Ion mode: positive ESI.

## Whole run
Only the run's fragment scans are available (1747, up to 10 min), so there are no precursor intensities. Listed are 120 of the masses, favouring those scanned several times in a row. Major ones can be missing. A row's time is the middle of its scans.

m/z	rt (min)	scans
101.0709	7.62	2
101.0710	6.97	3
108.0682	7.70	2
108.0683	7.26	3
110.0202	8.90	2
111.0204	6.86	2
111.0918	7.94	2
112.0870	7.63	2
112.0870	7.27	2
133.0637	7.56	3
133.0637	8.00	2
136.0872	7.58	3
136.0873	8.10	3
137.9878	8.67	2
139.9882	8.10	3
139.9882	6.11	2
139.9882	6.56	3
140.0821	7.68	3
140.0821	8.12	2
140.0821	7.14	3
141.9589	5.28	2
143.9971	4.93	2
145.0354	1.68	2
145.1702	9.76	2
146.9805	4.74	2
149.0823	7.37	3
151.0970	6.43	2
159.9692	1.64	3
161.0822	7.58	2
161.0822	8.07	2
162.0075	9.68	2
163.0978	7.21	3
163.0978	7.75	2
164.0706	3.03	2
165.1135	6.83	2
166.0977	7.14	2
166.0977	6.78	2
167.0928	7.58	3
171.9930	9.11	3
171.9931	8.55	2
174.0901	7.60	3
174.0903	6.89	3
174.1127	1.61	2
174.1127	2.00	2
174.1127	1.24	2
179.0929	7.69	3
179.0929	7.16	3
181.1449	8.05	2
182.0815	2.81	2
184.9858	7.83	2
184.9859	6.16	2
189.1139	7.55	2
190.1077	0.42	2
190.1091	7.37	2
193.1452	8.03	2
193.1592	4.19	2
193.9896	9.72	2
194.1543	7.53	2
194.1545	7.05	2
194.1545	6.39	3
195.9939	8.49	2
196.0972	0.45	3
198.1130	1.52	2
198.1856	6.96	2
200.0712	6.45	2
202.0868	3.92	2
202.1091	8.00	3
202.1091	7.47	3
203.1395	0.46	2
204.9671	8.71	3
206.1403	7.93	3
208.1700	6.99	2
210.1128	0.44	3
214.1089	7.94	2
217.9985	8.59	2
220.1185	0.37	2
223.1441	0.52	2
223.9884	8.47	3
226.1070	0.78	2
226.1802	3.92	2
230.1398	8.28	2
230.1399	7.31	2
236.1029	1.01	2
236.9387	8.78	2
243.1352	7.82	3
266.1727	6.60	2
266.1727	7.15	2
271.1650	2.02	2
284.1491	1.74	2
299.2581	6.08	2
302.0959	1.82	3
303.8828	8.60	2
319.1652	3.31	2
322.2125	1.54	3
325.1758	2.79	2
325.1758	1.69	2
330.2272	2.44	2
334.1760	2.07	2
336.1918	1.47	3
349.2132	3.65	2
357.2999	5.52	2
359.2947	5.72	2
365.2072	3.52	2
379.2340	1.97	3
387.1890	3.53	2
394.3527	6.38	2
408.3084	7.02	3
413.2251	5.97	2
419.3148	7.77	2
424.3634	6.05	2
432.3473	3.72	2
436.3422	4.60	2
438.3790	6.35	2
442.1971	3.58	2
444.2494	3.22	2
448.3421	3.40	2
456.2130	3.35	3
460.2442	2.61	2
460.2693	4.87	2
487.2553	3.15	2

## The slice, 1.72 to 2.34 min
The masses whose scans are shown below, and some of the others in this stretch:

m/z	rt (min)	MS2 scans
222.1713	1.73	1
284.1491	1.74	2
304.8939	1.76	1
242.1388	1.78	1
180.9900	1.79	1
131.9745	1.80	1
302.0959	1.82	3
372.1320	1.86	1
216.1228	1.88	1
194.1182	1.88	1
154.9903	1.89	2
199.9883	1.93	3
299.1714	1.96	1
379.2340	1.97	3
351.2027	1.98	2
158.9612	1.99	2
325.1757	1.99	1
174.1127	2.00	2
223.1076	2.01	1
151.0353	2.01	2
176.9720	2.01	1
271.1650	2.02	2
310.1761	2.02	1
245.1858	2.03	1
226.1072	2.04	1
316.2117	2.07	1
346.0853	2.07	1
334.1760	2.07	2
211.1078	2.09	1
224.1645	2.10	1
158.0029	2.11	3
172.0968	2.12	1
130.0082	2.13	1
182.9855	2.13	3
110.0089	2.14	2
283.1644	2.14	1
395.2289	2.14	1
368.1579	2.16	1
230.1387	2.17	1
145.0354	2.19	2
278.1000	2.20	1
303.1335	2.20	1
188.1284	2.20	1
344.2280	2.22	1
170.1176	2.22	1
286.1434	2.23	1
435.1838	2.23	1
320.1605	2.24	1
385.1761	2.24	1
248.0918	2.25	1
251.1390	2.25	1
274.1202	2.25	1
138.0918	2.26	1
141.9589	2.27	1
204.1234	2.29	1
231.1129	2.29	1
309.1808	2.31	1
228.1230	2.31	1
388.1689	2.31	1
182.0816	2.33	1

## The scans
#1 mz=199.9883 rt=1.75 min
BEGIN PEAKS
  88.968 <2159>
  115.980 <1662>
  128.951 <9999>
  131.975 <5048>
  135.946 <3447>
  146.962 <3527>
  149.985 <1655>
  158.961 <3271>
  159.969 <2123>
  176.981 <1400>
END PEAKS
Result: Likely inorganic or metal-containing ion.

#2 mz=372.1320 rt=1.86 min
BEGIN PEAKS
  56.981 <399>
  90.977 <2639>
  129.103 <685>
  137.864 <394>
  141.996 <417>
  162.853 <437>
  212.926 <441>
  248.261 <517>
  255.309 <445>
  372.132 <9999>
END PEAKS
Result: Ion formula C17H23KN3O4+; adduct and structure open. Another ion of the same compound would help confirm this.

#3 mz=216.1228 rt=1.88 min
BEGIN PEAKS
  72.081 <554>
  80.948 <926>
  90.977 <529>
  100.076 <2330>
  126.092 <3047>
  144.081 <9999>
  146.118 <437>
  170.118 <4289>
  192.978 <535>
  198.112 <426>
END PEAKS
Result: Likely formula C10H17NO4 ([M+H]+, ion C10H18NO4+).

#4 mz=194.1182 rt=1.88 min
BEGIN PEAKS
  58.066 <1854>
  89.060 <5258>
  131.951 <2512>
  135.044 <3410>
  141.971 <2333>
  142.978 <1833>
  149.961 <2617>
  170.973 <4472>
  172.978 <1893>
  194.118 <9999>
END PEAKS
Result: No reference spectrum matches. No confident formula. Mass differences fit C3H9N to 135.044. Low-mass fragments fit 89.060 C4H9O2+, 58.066 C3H8N+. Often a marker: 89.060 (polyethylene glycol unit); isomers are possible.

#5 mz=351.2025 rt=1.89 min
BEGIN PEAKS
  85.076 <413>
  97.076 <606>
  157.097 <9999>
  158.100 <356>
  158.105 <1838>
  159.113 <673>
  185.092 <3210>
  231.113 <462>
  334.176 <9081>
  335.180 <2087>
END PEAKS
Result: Likely formula C17H23N3O4 ([M+NH4]+, ion C17H27N4O4+). Likely class: Carboxylic acids and derivatives.

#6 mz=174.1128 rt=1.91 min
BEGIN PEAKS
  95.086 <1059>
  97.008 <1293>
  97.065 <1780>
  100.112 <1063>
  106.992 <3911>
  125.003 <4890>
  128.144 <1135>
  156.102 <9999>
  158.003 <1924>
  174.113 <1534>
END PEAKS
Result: Ion formula C8H16NO3+; adduct and structure open.

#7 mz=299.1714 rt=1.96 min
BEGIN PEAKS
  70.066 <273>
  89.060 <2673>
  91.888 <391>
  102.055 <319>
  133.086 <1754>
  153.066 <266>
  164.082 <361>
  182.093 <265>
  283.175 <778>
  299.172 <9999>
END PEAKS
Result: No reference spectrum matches. Formula candidates: C13H23N4O4+ 0.59. If right, neutral C13H22N4O4, [M+H]+. Low-mass fragments fit 153.066 C7H9N2O2+, 133.086 C6H13O3+, 102.055 C4H8NO2+, 89.060 C4H9O2+, 70.066 C4H8N+. Often a marker: 133.086 (polyethylene glycol unit), 89.060 (polyethylene glycol unit); isomers are possible.

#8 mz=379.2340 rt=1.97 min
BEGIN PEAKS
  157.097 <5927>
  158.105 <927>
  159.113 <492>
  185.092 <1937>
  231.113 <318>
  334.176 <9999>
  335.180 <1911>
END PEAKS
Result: Ion formula probably C19H31N4O4+.

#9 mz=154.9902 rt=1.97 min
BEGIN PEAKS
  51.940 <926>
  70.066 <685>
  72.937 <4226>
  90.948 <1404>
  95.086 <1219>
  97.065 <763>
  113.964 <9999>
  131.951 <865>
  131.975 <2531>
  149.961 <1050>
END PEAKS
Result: Likely inorganic or metal-containing ion.

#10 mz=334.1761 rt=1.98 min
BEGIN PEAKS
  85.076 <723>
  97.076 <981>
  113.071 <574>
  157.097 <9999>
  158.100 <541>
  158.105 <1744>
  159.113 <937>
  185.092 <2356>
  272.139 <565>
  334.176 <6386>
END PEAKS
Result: Ion formula C17H24N3O4+; adduct and structure open.

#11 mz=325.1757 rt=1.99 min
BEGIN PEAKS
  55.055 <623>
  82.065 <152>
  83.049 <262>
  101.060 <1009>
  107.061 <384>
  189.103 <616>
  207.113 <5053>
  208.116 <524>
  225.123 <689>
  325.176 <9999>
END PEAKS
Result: Ion formula probably C16H25N2O5+. A better scan would help confirm this.

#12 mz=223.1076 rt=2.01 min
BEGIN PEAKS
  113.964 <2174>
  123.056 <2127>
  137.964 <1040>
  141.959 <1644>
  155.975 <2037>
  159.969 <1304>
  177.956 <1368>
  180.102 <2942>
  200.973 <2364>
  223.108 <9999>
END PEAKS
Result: [M]+ of C11H15N2O3; best candidate, uncertain: 5-(3-carbamoylpyridin-1-ium-1-yl)pentanoic acid, NC(=O)c1ccc[n+](CCCCC(=O)O)c1.

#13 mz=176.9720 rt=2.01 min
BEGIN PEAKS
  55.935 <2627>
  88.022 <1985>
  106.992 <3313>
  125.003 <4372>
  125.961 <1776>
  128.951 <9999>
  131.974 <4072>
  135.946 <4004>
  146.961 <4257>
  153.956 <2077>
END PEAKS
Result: Likely inorganic or metal-containing ion.

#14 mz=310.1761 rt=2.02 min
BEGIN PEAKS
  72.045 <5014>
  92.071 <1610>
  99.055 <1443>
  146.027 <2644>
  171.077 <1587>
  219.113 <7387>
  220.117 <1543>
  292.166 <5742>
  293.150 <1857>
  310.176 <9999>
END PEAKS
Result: Ion formula C15H24N3O4+; adduct and structure open.

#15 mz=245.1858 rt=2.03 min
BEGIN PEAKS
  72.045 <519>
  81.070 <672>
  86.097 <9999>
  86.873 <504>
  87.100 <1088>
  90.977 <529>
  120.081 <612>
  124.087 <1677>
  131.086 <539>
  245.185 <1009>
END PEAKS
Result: [M+H]+ of C12H24N2O3; a weak lead is Leucylleucine, CC(C)CC(N)C(=O)NC(CC(C)C)C(=O)O or something close to it. Likely class: Carboxylic acids and derivatives.

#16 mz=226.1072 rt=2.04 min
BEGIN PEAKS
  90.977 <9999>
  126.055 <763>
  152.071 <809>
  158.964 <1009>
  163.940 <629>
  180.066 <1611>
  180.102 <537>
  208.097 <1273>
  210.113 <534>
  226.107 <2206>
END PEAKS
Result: Likely formula C11H15NO4 ([M+H]+, ion C11H16NO4+). Some main peaks are unassigned, so the spectrum may be mixed.

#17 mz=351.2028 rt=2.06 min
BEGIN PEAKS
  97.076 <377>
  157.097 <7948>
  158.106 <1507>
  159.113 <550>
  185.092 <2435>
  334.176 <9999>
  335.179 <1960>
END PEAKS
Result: Likely formula C17H23N3O4 ([M+NH4]+, ion C17H27N4O4+). Likely class: Carboxylic acids and derivatives.

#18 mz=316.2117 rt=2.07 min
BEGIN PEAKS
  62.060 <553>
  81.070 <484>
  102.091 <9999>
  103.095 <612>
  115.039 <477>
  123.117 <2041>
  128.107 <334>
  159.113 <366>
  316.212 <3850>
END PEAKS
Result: Likely formula C16H29NO5 ([M+H]+, ion C16H30NO5+). Likely class: Fatty Acyls.
Possible structures for C16H29NO5 [M+H]+ (probability): COC(=O)CCC(=O)OCCN1C(C)(C)CC(O)CC1(C)C: 11%; CC1(C)CC(OC(=O)CCCC(=O)O)CC(C)(C)N1CCO (in silico): 3%; COC(=O)CCC(=O)OC1CC(C)(C)N(CCO)C(C)(C)C1 (in silico): 3%; something else: 83%

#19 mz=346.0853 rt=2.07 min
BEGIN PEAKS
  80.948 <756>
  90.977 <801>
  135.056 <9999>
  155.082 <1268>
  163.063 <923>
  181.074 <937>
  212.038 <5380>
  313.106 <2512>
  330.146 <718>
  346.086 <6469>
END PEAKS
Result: Likely formula C16H15N3O4S ([M+H]+, ion C16H16N3O4S+). Likely class: Benzimidazoles.
Possible structures for C16H15N3O4S [M+H]+ (probability): COc1c(C(=O)O)cnc(CSc2nc3ccc(O)cc3[nH]2)c1C (in silico): 19%; something else: 81%

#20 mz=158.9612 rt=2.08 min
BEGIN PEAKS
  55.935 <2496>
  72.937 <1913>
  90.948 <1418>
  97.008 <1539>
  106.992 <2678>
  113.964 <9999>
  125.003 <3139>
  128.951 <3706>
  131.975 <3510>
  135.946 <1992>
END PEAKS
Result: Likely inorganic or metal-containing ion.

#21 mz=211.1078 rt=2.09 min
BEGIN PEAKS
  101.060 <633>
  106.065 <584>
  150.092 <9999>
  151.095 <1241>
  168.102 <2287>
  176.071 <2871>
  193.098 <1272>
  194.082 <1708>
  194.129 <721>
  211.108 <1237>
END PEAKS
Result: Likely formula C10H14N2O3 ([M+H]+, ion C10H15N2O3+).
Possible structures for C10H14N2O3 [M+H]+ (probability): NC(=O)c1ccn(CCCCC(=O)O)c1 (in silico): 10%; something else: 90%

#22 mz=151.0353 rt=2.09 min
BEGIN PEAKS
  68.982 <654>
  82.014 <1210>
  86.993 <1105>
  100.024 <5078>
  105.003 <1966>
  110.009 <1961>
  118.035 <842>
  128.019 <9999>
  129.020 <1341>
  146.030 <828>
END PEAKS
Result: Probably not a sample metabolite as such: magnesium adduct ion, MgC5H7N2O2+.

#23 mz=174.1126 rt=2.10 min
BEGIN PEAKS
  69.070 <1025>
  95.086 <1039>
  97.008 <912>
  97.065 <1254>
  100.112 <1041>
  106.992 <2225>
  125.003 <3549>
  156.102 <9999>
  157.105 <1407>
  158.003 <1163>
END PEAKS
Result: Likely formula C8H15NO3 ([M+H]+, ion C8H16NO3+).
Possible structures for C8H15NO3 [M+H]+ (probability): 8-amino-3-oxooctanoic acid, NCCCCCC(=O)CC(=O)O: 10%; something else: 90%

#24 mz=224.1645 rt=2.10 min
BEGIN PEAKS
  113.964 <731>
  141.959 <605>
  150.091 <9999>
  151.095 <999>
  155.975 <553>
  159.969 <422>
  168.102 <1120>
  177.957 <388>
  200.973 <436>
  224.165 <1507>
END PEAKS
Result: [M+H]+ of C13H21NO2; a weak lead is 4-[2-(tert-butylamino)-1-hydroxyethyl]-2-methylphenol, Cc1cc(C(O)CNC(C)(C)C)ccc1O or something close to it.
Possible structures for C13H21NO2 [M+H]+ (probability): 4-[2-(tert-butylamino)-1-hydroxyethyl]-2-methylphenol, Cc1cc(C(O)CNC(C)(C)C)ccc1O: 44%; something else: 56%

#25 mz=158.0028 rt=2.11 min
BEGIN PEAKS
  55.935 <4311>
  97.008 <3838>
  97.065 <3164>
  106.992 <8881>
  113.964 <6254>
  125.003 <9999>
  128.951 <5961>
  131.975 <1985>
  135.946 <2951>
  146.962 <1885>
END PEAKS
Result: Probably not a sample metabolite as such: iron adduct ion, FeC5H10O2+. A better scan would help confirm this.

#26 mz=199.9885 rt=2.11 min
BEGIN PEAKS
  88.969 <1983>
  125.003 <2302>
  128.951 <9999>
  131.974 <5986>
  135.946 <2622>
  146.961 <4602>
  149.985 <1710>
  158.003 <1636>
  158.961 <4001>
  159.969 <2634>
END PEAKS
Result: Likely inorganic or metal-containing ion.

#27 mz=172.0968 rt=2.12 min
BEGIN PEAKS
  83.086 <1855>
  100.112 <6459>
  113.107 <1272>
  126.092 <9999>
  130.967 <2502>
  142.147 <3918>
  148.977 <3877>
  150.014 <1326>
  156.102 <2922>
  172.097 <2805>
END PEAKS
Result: Ion formula C8H14NO3+; adduct and structure open.

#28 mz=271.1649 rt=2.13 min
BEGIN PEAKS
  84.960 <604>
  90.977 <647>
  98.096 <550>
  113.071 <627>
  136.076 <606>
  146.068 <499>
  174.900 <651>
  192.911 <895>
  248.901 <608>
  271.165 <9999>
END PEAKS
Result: Ion formula probably C13H23N2O4+. A better scan would help confirm this.

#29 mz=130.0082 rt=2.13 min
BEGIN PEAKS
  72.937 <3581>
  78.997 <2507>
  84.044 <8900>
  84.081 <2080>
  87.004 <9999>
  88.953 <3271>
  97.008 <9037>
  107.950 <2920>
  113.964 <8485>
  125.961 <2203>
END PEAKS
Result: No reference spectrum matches. No confident formula.

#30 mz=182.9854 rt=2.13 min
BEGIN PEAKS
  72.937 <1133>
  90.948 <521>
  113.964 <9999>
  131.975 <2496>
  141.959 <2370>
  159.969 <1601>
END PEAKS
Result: Likely inorganic or metal-containing ion.

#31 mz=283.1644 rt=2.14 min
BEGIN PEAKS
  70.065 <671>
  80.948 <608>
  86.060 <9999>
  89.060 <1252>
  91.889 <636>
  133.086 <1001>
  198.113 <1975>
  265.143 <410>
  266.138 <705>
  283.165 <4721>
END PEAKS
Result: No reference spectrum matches. No confident formula. Low-mass fragments fit 133.086 C6H13O3+, 89.060 C4H9O2+, 86.060 C4H8NO+, 70.065 C4H8N+.

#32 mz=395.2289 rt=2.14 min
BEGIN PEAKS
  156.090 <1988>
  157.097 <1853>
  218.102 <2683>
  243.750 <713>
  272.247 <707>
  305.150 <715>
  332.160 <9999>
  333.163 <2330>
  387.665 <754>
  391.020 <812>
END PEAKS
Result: Ion formula probably C19H31N4O5+. Another ion of the same compound would help confirm this.

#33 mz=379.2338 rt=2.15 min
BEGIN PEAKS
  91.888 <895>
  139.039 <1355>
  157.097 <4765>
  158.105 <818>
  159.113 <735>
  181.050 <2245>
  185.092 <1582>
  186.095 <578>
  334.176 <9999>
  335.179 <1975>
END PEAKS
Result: Ion formula probably C19H31N4O4+.

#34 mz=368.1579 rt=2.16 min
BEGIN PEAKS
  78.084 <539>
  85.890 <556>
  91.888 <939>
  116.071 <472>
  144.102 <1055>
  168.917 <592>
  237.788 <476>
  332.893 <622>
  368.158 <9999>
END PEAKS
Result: Ion formula probably C18H23N3NaO4+. Another ion of the same compound would help confirm this.

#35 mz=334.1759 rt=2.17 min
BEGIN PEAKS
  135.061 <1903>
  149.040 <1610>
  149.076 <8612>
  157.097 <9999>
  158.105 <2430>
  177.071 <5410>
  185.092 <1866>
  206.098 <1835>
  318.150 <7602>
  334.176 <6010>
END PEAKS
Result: Ion formula probably C17H24N3O4+. A better scan would help confirm this.

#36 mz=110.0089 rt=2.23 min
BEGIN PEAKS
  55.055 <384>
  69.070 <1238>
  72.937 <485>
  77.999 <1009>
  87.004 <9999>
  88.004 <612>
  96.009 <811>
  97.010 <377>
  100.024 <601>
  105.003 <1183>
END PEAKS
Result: Probably not a sample metabolite as such: magnesium adduct ion, MgC3H4NO2+.

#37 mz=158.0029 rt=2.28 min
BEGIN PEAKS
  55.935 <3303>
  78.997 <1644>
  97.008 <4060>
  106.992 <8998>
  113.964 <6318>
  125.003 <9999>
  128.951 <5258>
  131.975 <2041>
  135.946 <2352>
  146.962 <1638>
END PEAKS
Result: Probably not a sample metabolite as such: iron adduct ion, FeC5H10O2+. A better scan would help confirm this.

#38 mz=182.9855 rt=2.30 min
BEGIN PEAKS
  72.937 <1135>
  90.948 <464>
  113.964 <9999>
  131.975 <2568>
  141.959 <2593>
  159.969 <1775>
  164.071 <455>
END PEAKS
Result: Likely inorganic or metal-containing ion.

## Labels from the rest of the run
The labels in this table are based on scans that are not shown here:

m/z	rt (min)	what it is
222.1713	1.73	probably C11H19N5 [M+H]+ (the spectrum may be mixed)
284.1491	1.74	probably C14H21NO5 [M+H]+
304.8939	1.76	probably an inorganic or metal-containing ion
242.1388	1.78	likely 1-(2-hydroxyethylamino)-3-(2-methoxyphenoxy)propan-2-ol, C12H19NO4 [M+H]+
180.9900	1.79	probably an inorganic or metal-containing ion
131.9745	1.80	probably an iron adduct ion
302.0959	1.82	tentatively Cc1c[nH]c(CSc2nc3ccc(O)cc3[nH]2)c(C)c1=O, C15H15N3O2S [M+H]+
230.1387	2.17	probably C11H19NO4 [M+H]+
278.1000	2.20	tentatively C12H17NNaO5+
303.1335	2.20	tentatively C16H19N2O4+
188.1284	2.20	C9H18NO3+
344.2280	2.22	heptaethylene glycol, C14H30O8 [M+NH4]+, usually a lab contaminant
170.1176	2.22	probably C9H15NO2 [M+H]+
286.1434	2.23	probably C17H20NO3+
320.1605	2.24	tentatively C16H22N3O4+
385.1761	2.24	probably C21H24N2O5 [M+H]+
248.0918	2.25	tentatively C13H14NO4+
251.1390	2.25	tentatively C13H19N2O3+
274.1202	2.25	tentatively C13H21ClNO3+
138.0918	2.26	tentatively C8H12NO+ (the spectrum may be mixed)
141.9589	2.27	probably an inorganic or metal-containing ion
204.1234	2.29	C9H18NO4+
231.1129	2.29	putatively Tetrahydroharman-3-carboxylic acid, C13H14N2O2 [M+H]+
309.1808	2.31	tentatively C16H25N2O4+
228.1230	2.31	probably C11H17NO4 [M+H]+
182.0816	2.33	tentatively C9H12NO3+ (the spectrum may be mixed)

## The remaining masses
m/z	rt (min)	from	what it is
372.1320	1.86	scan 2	probably C17H23KN3O4+
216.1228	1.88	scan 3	probably C10H17NO4 [M+H]+
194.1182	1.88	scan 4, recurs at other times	no label (perhaps background, or a peak's tail)
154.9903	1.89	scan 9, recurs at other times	probably an inorganic or metal-containing ion (perhaps background, or a peak's tail)
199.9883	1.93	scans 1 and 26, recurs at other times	probably an inorganic or metal-containing ion (perhaps background, or a peak's tail)
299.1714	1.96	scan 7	no label
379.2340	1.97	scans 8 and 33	tentatively C19H31N4O4+
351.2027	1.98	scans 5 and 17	probably C17H23N3O4 [M+NH4]+
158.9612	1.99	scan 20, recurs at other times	probably an inorganic or metal-containing ion (perhaps background, or a peak's tail)
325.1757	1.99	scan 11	tentatively C16H25N2O5+
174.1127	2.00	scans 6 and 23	probably C8H15NO3 [M+H]+
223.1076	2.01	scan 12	tentatively 5-(3-carbamoylpyridin-1-ium-1-yl)pentanoic acid, C11H15N2O3 [M]+
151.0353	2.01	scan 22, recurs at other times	probably a magnesium adduct ion (perhaps background, or a peak's tail)
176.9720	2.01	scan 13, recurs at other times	probably an inorganic or metal-containing ion (perhaps background, or a peak's tail)
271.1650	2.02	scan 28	tentatively C13H23N2O4+
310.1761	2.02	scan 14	C15H24N3O4+
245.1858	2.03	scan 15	tentatively Leucylleucine or an isomer, C12H24N2O3 [M+H]+
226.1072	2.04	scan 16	probably C11H15NO4 [M+H]+ (the spectrum may be mixed)
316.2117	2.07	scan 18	probably C16H29NO5 [M+H]+
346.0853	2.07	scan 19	probably C16H15N3O4S [M+H]+
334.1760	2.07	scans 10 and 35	C17H24N3O4+
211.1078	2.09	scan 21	probably C10H14N2O3 [M+H]+
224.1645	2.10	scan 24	tentatively 4-[2-(tert-butylamino)-1-hydroxyethyl]-2-methylphenol or an isomer, C13H21NO2 [M+H]+
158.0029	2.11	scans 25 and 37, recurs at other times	probably an iron adduct ion (perhaps background, or a peak's tail)
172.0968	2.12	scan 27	C8H14NO3+
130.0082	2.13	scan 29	no label
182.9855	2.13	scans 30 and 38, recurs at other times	probably an inorganic or metal-containing ion (perhaps background, or a peak's tail)
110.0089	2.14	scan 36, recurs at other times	probably a magnesium adduct ion (perhaps background, or a peak's tail)
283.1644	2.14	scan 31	no label
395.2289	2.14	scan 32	tentatively C19H31N4O5+
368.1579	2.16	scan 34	tentatively C18H23N3NaO4+
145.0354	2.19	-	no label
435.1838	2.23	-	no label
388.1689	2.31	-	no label